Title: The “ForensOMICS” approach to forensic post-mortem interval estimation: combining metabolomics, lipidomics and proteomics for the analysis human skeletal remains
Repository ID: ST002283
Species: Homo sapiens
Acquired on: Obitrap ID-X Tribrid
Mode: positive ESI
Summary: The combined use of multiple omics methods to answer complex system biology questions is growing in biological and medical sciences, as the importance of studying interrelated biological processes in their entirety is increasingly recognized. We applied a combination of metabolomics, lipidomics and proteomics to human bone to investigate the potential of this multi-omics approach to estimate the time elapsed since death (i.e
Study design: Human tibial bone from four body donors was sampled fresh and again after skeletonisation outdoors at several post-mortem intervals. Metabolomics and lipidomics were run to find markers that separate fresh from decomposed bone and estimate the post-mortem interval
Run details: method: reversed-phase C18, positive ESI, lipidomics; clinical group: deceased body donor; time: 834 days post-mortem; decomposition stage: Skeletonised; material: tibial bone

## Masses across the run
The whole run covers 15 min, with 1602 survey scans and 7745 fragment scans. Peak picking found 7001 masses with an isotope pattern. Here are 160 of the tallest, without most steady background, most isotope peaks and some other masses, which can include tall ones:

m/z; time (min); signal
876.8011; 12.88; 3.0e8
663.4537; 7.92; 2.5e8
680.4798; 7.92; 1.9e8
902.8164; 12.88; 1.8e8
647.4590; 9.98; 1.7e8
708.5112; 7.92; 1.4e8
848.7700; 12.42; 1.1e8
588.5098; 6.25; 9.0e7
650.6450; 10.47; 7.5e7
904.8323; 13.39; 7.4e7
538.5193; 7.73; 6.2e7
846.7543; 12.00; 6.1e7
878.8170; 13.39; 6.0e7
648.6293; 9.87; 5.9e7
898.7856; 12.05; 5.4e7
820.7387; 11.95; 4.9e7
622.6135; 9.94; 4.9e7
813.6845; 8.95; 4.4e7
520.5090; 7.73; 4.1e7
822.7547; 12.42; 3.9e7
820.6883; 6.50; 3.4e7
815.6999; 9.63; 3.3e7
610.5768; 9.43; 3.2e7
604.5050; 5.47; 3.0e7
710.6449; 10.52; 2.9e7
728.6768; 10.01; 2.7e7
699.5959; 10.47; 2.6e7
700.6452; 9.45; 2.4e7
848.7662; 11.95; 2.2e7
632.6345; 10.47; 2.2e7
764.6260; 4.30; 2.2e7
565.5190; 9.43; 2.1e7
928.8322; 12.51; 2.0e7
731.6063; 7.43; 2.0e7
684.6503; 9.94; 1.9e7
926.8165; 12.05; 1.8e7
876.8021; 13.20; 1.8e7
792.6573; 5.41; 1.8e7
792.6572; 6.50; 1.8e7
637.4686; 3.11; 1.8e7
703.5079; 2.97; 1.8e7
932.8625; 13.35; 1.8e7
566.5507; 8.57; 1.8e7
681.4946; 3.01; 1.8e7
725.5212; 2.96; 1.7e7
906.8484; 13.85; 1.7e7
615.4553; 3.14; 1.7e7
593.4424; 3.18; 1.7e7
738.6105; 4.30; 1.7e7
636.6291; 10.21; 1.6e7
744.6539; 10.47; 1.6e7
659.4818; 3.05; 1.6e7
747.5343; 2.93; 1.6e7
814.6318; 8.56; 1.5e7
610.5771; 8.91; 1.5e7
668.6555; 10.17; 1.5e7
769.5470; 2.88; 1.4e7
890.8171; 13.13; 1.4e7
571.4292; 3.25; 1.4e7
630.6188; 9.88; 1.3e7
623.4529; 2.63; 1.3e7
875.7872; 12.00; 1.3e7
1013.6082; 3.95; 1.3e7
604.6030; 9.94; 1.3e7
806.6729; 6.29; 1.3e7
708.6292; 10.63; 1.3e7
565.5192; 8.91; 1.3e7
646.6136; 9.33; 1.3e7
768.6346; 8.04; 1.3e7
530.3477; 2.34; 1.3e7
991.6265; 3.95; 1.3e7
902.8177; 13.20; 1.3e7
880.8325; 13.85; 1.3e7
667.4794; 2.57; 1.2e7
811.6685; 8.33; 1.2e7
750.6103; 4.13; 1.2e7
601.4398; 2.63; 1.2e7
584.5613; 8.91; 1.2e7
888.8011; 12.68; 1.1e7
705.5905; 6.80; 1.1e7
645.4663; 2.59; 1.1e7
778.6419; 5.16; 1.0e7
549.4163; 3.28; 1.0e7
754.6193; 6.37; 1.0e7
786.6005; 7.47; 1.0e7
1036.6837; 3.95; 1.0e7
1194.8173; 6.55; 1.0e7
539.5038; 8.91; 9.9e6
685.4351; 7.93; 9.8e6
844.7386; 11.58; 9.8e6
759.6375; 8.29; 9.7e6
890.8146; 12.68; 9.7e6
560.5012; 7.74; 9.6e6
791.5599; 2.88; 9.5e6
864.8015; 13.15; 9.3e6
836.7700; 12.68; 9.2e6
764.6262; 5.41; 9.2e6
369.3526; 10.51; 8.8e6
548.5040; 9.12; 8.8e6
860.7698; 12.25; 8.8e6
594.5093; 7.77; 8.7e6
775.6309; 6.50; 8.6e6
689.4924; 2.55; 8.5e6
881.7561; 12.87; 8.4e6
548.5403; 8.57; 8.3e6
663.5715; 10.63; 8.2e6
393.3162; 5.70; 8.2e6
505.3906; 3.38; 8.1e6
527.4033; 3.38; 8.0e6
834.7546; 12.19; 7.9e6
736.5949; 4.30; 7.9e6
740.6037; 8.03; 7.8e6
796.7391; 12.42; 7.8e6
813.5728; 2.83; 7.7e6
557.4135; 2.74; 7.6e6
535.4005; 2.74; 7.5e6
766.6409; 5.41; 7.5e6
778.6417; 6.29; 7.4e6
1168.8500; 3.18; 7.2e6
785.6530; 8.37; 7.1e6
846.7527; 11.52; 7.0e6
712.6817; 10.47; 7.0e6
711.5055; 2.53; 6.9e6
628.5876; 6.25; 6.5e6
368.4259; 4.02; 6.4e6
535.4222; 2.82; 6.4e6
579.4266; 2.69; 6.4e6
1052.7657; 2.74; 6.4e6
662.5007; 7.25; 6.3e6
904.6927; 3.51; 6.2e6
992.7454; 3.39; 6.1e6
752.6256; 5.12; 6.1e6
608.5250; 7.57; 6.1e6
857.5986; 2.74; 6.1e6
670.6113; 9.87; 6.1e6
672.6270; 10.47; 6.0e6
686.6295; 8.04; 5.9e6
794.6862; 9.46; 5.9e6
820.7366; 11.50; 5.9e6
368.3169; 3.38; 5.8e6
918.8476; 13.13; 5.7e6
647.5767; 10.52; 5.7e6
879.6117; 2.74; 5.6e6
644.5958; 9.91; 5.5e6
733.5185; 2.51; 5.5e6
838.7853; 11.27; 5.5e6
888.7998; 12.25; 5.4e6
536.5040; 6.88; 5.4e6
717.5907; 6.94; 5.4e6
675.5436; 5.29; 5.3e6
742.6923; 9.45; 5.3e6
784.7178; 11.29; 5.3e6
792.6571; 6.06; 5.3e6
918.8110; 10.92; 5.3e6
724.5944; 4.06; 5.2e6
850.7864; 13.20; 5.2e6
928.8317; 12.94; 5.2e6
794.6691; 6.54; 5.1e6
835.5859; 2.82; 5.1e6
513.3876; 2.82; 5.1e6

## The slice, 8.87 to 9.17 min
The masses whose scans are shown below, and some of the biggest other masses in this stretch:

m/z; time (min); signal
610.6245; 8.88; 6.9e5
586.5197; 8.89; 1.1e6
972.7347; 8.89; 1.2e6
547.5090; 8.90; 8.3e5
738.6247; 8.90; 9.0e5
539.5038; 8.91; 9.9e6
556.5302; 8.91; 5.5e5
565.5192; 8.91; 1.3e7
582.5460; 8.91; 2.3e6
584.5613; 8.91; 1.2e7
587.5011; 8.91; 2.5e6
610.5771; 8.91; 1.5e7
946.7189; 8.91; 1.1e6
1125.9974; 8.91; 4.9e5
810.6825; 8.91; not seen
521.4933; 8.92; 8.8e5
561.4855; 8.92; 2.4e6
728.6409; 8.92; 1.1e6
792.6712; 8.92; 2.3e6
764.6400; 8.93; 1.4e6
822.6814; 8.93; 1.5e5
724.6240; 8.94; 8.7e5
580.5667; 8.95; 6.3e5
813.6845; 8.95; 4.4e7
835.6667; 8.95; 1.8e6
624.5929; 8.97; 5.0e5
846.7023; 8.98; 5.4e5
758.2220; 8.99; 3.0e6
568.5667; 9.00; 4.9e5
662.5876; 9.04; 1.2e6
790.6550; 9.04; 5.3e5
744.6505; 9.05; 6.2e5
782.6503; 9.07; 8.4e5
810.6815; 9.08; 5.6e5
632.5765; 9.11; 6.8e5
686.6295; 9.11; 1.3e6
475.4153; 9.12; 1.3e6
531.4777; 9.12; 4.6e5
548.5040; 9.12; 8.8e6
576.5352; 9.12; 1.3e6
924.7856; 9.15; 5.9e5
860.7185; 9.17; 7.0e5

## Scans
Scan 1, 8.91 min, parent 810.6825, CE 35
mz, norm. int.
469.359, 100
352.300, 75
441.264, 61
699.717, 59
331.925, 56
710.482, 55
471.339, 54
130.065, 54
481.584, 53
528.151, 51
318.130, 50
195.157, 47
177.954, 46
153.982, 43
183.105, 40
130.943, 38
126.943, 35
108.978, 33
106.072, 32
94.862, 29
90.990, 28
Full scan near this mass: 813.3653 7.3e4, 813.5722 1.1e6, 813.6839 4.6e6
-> Best ion formula, uncertain: C48H92NO8+. A better scan would help confirm this.

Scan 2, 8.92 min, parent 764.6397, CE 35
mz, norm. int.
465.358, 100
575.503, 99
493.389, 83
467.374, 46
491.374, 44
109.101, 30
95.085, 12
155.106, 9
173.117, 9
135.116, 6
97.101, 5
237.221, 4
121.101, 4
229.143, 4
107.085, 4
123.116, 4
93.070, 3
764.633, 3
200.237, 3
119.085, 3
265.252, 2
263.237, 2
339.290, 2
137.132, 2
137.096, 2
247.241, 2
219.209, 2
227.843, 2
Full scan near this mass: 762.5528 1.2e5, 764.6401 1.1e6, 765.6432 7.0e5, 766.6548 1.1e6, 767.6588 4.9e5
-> C46H86NO7+; most likely C46H82O7 as [M+NH4]+. No structure assigned. Class: Glycerolipids.
Fragment ions: 764.633 C46H86NO7+ precursor; 575.503 C37H67O4+; 493.389 C30H53O5+; 491.374 C30H51O5+; 467.374 C28H51O5+; 465.358 C28H49O5+; 237.221 C16H29O+; 173.117 C9H17O3+; 155.106 C9H15O2+; 135.116 C10H15+; 121.101 C9H13+; 109.101 C8H13+; 97.101 C7H13+; 95.085 C7H11+

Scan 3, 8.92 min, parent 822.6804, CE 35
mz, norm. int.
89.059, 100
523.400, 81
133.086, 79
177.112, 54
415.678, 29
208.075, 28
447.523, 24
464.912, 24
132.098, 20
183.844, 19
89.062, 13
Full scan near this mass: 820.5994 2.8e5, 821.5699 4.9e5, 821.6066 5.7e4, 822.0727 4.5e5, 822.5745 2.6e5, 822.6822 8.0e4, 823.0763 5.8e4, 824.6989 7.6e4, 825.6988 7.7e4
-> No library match. No confident formula. Fragments with one fitting formula: 89.059 C4H9O2+. Possible markers: 89.059 (polyethylene glycol unit). The spectrum may be mixed.

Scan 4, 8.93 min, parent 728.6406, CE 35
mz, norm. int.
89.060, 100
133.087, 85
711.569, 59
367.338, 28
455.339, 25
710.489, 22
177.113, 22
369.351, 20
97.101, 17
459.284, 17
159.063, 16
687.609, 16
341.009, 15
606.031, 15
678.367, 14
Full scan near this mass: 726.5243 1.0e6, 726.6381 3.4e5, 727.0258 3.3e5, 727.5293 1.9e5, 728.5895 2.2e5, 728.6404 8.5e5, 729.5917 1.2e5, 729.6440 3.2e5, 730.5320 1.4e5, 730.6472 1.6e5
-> Best ion formula, uncertain: C43H86NO7+.
Fragment ions: 687.609 C41H83O7+ (loss of C2H3N); 369.351 C27H45+; 97.101 C7H13+

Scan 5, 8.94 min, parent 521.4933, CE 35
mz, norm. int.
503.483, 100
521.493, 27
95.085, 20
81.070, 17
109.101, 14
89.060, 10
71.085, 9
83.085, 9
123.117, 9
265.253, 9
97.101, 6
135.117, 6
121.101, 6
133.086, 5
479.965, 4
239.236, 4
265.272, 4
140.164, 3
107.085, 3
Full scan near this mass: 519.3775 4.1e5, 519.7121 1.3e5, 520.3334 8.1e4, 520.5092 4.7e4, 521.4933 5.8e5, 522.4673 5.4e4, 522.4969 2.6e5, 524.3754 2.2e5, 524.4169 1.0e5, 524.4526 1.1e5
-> Best ion formula, uncertain: C34H65O3+.
Fragment ions: 521.493 C34H65O3+ precursor; 503.483 C34H63O2+ (loss of H2O); 265.253 C18H33O+; 239.236 C16H31O+; 135.117 C10H15+; 123.117 C9H15+; 121.101 C9H13+; 109.101 C8H13+; 97.101 C7H13+; 95.085 C7H11+; 83.085 C6H11+; 81.070 C6H9+; 71.085 C5H11+

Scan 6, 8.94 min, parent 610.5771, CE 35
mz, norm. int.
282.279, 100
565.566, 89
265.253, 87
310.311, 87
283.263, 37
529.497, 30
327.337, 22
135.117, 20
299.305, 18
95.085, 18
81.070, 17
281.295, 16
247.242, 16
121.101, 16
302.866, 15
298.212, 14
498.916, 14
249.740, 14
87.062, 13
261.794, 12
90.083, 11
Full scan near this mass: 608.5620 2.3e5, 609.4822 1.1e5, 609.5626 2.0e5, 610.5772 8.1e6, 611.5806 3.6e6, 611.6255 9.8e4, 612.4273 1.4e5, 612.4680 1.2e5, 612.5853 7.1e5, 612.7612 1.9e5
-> Likely the lipid Cer 38:1;O3 (C38H75NO4, [M+H]+).
Fragment ions: 529.497 C36H65O2+; 310.311 C20H40NO+; 283.263 C18H35O2+; 282.279 C18H36NO+; 265.253 C18H33O+; 247.242 C18H31+; 135.117 C10H15+; 121.101 C9H13+; 95.085 C7H11+; 81.070 C6H9+

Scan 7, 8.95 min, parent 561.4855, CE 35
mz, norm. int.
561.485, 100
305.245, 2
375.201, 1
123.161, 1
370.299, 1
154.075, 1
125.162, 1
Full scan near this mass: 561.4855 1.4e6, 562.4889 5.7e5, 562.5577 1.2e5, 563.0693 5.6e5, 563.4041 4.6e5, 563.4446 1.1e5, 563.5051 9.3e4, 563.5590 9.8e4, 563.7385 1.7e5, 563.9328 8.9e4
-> Composition C34H66NaO4+; not identified further. This ion alone may not settle the call.

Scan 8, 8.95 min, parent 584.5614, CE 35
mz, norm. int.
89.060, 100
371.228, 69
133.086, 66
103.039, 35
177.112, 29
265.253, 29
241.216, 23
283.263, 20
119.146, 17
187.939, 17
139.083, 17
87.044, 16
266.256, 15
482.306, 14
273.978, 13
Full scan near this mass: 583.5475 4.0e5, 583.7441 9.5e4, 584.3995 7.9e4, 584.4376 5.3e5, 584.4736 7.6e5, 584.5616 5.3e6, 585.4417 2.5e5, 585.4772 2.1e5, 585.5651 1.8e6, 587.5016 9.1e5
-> Best ion formula, uncertain: C36H74NO4+. A better scan would help confirm this.
Fragment ions: 283.263 C18H35O2+; 265.253 C18H33O+; 241.216 C15H29O2+; 103.039 C4H7O3+; 87.044 C4H7O2+

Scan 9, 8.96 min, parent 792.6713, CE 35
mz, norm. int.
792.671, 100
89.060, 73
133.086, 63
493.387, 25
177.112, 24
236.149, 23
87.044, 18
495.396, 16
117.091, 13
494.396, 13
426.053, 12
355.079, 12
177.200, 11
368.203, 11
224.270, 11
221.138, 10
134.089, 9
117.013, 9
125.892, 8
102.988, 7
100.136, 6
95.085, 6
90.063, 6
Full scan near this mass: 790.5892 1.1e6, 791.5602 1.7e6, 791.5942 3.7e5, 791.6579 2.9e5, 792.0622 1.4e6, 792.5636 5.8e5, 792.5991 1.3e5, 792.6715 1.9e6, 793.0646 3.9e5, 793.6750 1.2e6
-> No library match. No confident formula. Fragments with one fitting formula: 117.091 C6H13O2+, 95.085 C7H11+, 89.060 C4H9O2+, 87.044 C4H7O2+. Possible markers: 89.060 (polyethylene glycol unit). The spectrum may be mixed.

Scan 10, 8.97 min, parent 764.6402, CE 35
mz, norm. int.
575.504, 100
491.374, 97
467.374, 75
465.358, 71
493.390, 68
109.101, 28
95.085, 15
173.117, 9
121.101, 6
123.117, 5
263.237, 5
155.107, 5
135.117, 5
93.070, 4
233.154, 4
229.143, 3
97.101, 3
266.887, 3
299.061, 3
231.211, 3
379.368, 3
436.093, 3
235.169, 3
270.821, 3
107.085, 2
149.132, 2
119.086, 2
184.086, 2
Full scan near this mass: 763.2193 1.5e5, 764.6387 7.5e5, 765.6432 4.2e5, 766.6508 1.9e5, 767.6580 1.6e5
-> C46H86NO7+; most likely C46H82O7 as [M+NH4]+. No structure assigned. Class: Glycerolipids.
Fragment ions: 575.504 C37H67O4+; 493.390 C30H53O5+; 491.374 C30H51O5+; 467.374 C28H51O5+; 465.358 C28H49O5+; 263.237 C18H31O+; 173.117 C9H17O3+; 155.107 C9H15O2+; 135.117 C10H15+; 123.117 C9H15+; 121.101 C9H13+; 109.101 C8H13+; 95.085 C7H11+; 93.070 C7H9+

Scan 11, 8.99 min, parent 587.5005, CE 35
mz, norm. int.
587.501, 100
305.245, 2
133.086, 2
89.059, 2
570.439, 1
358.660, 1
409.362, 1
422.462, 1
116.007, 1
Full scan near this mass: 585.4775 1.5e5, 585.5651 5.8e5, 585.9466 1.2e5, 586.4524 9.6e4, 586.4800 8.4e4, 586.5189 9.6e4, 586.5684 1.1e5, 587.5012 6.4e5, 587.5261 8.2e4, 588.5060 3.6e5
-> Best ion formula, uncertain: C36H68NaO4+.
Fragment ions: 587.501 C36H68NaO4+ precursor; 305.245 C18H34NaO2+

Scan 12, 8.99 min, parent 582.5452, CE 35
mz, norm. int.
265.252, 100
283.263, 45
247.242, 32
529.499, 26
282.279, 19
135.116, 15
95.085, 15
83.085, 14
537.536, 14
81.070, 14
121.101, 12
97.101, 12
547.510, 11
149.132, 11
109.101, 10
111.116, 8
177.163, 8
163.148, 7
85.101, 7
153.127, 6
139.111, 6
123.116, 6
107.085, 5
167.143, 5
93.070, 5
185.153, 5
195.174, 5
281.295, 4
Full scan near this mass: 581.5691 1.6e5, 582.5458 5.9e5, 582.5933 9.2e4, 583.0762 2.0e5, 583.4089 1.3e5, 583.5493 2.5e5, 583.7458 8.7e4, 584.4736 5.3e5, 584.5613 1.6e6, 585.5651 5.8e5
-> Appears at about the same time as scan 11, and the two masses fit one molecule, C36H68O4, as [M+Na]+ there and [M+NH4]+ here. Tentatively 7-[(Z)-icos-11-enoyl]oxyhexadecanoic acid, CCCCCCCCC=CCCCCCCCCCC(=O)OC(CCCCCCCCC)CCCCCC(=O)O or a related isomer (C36H68O4, [M+NH4]+). Class: Fatty Acyls.
Fragment ions: 547.510 C36H67O3+ (loss of H2O + NH3); 529.499 C36H65O2+ (loss of 2 H2O + NH3); 283.263 C18H35O2+; 282.279 C18H36NO+; 265.252 C18H33O+; 247.242 C18H31+; 195.174 C13H23O+; 185.153 C11H21O2+; 177.163 C13H21+; 167.143 C11H19O+; 163.148 C12H19+; 153.127 C10H17O+; 149.132 C11H17+; 139.111 C9H15O+; 135.116 C10H15+; 123.116 C9H15+; 121.101 C9H13+; 111.116 C8H15+; 109.101 C8H13+; 107.085 C8H11+; 97.101 C7H13+; 95.085 C7H11+; 93.070 C7H9+; 85.101 C6H13+; 83.085 C6H11+; 81.070 C6H9+

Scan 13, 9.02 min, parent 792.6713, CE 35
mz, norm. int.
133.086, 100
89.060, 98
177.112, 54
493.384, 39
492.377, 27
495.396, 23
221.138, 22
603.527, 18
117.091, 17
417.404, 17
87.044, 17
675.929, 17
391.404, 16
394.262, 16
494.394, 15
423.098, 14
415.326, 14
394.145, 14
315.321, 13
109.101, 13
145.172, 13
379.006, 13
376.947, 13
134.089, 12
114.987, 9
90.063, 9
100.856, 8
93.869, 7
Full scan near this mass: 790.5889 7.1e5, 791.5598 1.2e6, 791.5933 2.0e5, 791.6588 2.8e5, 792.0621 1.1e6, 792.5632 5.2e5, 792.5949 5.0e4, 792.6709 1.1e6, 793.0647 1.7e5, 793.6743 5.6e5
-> Best ion formula, uncertain: C48H90NO7+. This ion alone may not settle the call. The spectrum may be mixed.
Fragment ions: 494.394 C30H54O5+•; 117.091 C6H13O2+; 109.101 C8H13+; 87.044 C4H7O2+

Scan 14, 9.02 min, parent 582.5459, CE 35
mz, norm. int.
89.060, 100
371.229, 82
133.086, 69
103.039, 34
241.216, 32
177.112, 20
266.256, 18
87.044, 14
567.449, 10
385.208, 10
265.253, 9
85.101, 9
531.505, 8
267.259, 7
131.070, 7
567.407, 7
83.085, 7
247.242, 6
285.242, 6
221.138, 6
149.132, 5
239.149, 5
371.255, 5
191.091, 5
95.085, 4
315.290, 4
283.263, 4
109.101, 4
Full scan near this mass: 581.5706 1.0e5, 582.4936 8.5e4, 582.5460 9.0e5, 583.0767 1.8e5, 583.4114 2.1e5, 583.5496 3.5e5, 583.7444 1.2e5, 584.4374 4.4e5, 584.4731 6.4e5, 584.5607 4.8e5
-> Elutes with scan 11, and together they fit one molecule, C36H68O4, as [M+Na]+ there and [M+NH4]+ here. Tentatively 13-(9Z-octadecenoyloxy)-octadecanoate, CCCCCCCCC=CCCCCCCCC(=O)OC(CCCCC)CCCCCCCCCCCC(=O)O or a related isomer (C36H68O4, [M+NH4]+). Class: Fatty Acyls. A better scan would help confirm this.
Fragment ions: 315.290 C19H39O3+; 285.242 C17H33O3+; 283.263 C18H35O2+; 265.253 C18H33O+; 247.242 C18H31+; 241.216 C15H29O2+; 149.132 C11H17+; 131.070 C6H11O3+; 103.039 C4H7O3+; 95.085 C7H11+; 87.044 C4H7O2+; 85.101 C6H13+; 83.085 C6H11+

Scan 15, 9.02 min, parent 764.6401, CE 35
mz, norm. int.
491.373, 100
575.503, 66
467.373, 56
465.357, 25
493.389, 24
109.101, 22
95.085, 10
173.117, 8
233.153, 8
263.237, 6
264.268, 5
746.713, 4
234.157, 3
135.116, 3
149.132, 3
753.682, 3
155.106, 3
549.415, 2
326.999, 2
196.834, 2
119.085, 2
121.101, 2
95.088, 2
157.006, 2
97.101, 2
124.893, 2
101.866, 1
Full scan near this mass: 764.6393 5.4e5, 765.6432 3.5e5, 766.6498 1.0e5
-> C46H86NO7+; most likely C46H82O7 as [M+NH4]+. No structure assigned. Class: Glycerolipids.
Fragment ions: 575.503 C37H67O4+; 493.389 C30H53O5+; 491.373 C30H51O5+; 467.373 C28H51O5+; 465.357 C28H49O5+; 264.268 C18H34N+; 263.237 C18H31O+; 233.153 C15H21O2+; 173.117 C9H17O3+; 109.101 C8H13+; 95.085 C7H11+

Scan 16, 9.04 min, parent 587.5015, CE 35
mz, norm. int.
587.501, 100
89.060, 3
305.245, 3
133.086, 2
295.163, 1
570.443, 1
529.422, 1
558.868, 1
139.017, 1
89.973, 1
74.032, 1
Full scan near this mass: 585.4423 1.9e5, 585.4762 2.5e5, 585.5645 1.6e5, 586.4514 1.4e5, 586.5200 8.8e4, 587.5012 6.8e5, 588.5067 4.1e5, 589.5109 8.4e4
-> Elutes with scan 12, and the two masses fit one molecule, C36H68O4, as [M+NH4]+ there and [M+Na]+ here. That would make the ion C36H68NaO4+.
Fragment ions: 587.501 C36H68NaO4+ precursor; 529.422 C32H58NaO4+ (loss of C4H10); 305.245 C18H34NaO2+

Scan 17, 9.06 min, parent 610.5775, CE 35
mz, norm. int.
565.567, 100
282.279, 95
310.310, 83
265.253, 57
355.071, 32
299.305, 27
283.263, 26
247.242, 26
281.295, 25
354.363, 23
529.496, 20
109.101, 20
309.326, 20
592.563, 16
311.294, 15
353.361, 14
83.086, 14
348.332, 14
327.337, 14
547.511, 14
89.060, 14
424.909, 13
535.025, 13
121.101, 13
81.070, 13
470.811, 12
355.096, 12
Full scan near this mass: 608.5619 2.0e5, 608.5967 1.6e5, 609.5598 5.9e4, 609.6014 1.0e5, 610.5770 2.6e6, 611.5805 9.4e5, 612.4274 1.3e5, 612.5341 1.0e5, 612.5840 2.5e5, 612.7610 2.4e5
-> Composition C38H76NO4+; not identified further.
Fragment ions: 592.563 C38H74NO3+ (loss of H2O); 529.496 C36H65O2+; 311.294 C20H39O2+; 310.310 C20H40NO+; 283.263 C18H35O2+; 282.279 C18H36NO+; 265.253 C18H33O+; 247.242 C18H31+; 121.101 C9H13+; 109.101 C8H13+; 83.086 C6H11+; 81.070 C6H9+

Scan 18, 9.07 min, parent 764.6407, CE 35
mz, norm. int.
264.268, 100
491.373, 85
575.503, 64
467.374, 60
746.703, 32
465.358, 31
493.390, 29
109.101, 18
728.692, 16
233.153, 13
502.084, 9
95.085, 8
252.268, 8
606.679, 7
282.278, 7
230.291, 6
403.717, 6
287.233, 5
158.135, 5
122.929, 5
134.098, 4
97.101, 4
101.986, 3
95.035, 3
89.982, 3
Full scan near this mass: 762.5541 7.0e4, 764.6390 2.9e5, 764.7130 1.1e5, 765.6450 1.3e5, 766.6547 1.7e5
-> Tentatively the lipid HexCer 40:2;O2 (C46H87NO8, [M+H-H2O]+). A better scan would help confirm this.
Fragment ions: 575.503 C37H67O4+; 493.390 C30H53O5+; 491.373 C30H51O5+; 467.374 C28H51O5+; 465.358 C28H49O5+; 282.278 C18H36NO+; 264.268 C18H34N+; 252.268 C17H34N+; 233.153 C15H21O2+; 109.101 C8H13+; 97.101 C7H13+; 95.085 C7H11+

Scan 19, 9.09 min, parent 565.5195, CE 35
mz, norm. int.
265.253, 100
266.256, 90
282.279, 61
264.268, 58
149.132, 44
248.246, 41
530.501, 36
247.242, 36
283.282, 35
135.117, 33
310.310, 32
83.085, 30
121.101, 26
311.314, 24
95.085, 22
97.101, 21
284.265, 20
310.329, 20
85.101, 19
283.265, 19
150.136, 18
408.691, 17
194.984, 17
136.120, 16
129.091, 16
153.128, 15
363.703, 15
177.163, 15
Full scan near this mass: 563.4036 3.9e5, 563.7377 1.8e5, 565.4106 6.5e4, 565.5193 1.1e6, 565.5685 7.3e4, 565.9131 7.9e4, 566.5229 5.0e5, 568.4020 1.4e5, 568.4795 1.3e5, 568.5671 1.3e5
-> Elutes with scan 12, and together they fit one molecule, C36H68O4, as [M+NH4]+ there and [M+H]+ here. So this ion is probably C36H69O4+.

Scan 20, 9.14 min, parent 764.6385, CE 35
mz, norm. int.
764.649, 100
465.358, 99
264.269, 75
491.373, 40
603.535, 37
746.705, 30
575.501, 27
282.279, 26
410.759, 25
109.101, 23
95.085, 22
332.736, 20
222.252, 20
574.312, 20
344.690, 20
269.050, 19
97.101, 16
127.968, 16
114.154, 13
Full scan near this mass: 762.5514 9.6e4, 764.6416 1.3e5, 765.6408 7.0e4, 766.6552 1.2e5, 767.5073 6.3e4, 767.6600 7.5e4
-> Composition C46H86NO7+; not identified further. Class: Glycerolipids. A better scan would help confirm this.
Fragment ions: 603.535 C39H71O4+; 575.501 C37H67O4+; 491.373 C30H51O5+; 465.358 C28H49O5+; 282.279 C18H36NO+; 264.269 C18H34N+; 109.101 C8H13+; 97.101 C7H13+; 95.085 C7H11+

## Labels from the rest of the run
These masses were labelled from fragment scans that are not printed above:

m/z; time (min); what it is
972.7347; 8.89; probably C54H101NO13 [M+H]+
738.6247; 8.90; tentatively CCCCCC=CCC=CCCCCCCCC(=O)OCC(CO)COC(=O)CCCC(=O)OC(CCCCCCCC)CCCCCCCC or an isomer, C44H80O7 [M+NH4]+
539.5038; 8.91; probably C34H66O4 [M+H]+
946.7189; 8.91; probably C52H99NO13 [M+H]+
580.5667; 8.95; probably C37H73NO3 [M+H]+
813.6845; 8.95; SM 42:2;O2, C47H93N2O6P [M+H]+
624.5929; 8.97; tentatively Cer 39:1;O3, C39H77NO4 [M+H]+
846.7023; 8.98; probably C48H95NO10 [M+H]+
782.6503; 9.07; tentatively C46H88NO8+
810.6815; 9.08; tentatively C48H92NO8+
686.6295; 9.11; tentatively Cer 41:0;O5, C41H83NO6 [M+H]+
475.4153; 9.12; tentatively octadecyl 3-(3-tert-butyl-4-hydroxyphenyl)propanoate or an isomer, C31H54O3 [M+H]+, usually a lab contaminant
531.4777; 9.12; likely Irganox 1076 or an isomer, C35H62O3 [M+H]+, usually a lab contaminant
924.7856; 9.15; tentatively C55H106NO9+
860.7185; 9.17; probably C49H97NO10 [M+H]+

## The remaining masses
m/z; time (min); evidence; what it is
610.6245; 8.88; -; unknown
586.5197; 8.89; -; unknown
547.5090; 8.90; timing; probably [M+H-H2O]+ of the molecule that gives 582.5460 (tentatively 7-[(Z)-icos-11-enoyl]oxyhexadecanoic acid or an isomer)
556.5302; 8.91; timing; probably [M+NH4]+ of the molecule that gives 539.5038 (C34H66O4)
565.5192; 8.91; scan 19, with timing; probably [M+H]+ of the molecule that gives 582.5460 (tentatively 7-[(Z)-icos-11-enoyl]oxyhexadecanoic acid or an isomer)
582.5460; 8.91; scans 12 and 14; tentatively 7-[(Z)-icos-11-enoyl]oxyhexadecanoic acid or an isomer, C36H68O4 [M+NH4]+
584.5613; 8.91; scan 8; tentatively C36H74NO4+
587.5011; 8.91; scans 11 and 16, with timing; probably [M+Na]+ of the molecule that gives 582.5460 (tentatively 7-[(Z)-icos-11-enoyl]oxyhexadecanoic acid or an isomer)
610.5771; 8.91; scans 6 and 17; likely Cer 38:1;O3, C38H75NO4 [M+H]+
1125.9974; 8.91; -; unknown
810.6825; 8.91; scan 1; tentatively C48H92NO8+ (not in the survey scan, so doubtful)
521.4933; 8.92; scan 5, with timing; probably [M+H-H2O]+ of the molecule that gives 539.5038 (C34H66O4)
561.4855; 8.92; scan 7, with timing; probably [M+Na]+ of the molecule that gives 539.5038 (C34H66O4)
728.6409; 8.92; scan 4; tentatively C43H86NO7+
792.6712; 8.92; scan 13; tentatively C48H90NO7+ (the spectrum may be mixed)
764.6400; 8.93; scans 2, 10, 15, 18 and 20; tentatively HexCer 40:2;O2, C46H87NO8 [M+H-H2O]+
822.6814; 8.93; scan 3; unknown
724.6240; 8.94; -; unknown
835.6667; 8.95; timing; probably [M+Na]+ of the molecule that gives 813.6845 (SM 42:2;O2)
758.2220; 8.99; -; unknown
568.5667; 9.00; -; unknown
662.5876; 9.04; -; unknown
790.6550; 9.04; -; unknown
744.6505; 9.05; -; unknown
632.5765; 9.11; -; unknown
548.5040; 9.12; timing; probably [M+NH4]+ of the molecule that gives 531.4777 (likely Irganox 1076 or an isomer), usually a lab contaminant
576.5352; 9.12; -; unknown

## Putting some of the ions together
- At 8.91 min, 4 masses probably come from one molecule, tentatively 7-[(Z)-icos-11-enoyl]oxyhexadecanoic acid or an isomer (C36H68O4): 582.5460 [M+NH4]+, 565.5192 [M+H]+, 587.5011 [M+Na]+ and 547.5090 [M+H-H2O]+.
- At 8.91 min, 4 masses probably come from one molecule, C34H66O4: 539.5038 [M+H]+, 561.4855 [M+Na]+, 556.5302 [M+NH4]+ and 521.4933 [M+H-H2O]+.
- At 8.95 min, 2 masses probably come from one molecule, SM 42:2;O2 (C47H93N2O6P): 813.6845 [M+H]+ and 835.6667 [M+Na]+.
- At 9.12 min, 2 masses probably come from one molecule, likely Irganox 1076 or an isomer (C35H62O3), usually a lab contaminant: 531.4777 [M+H]+ and 548.5040 [M+NH4]+.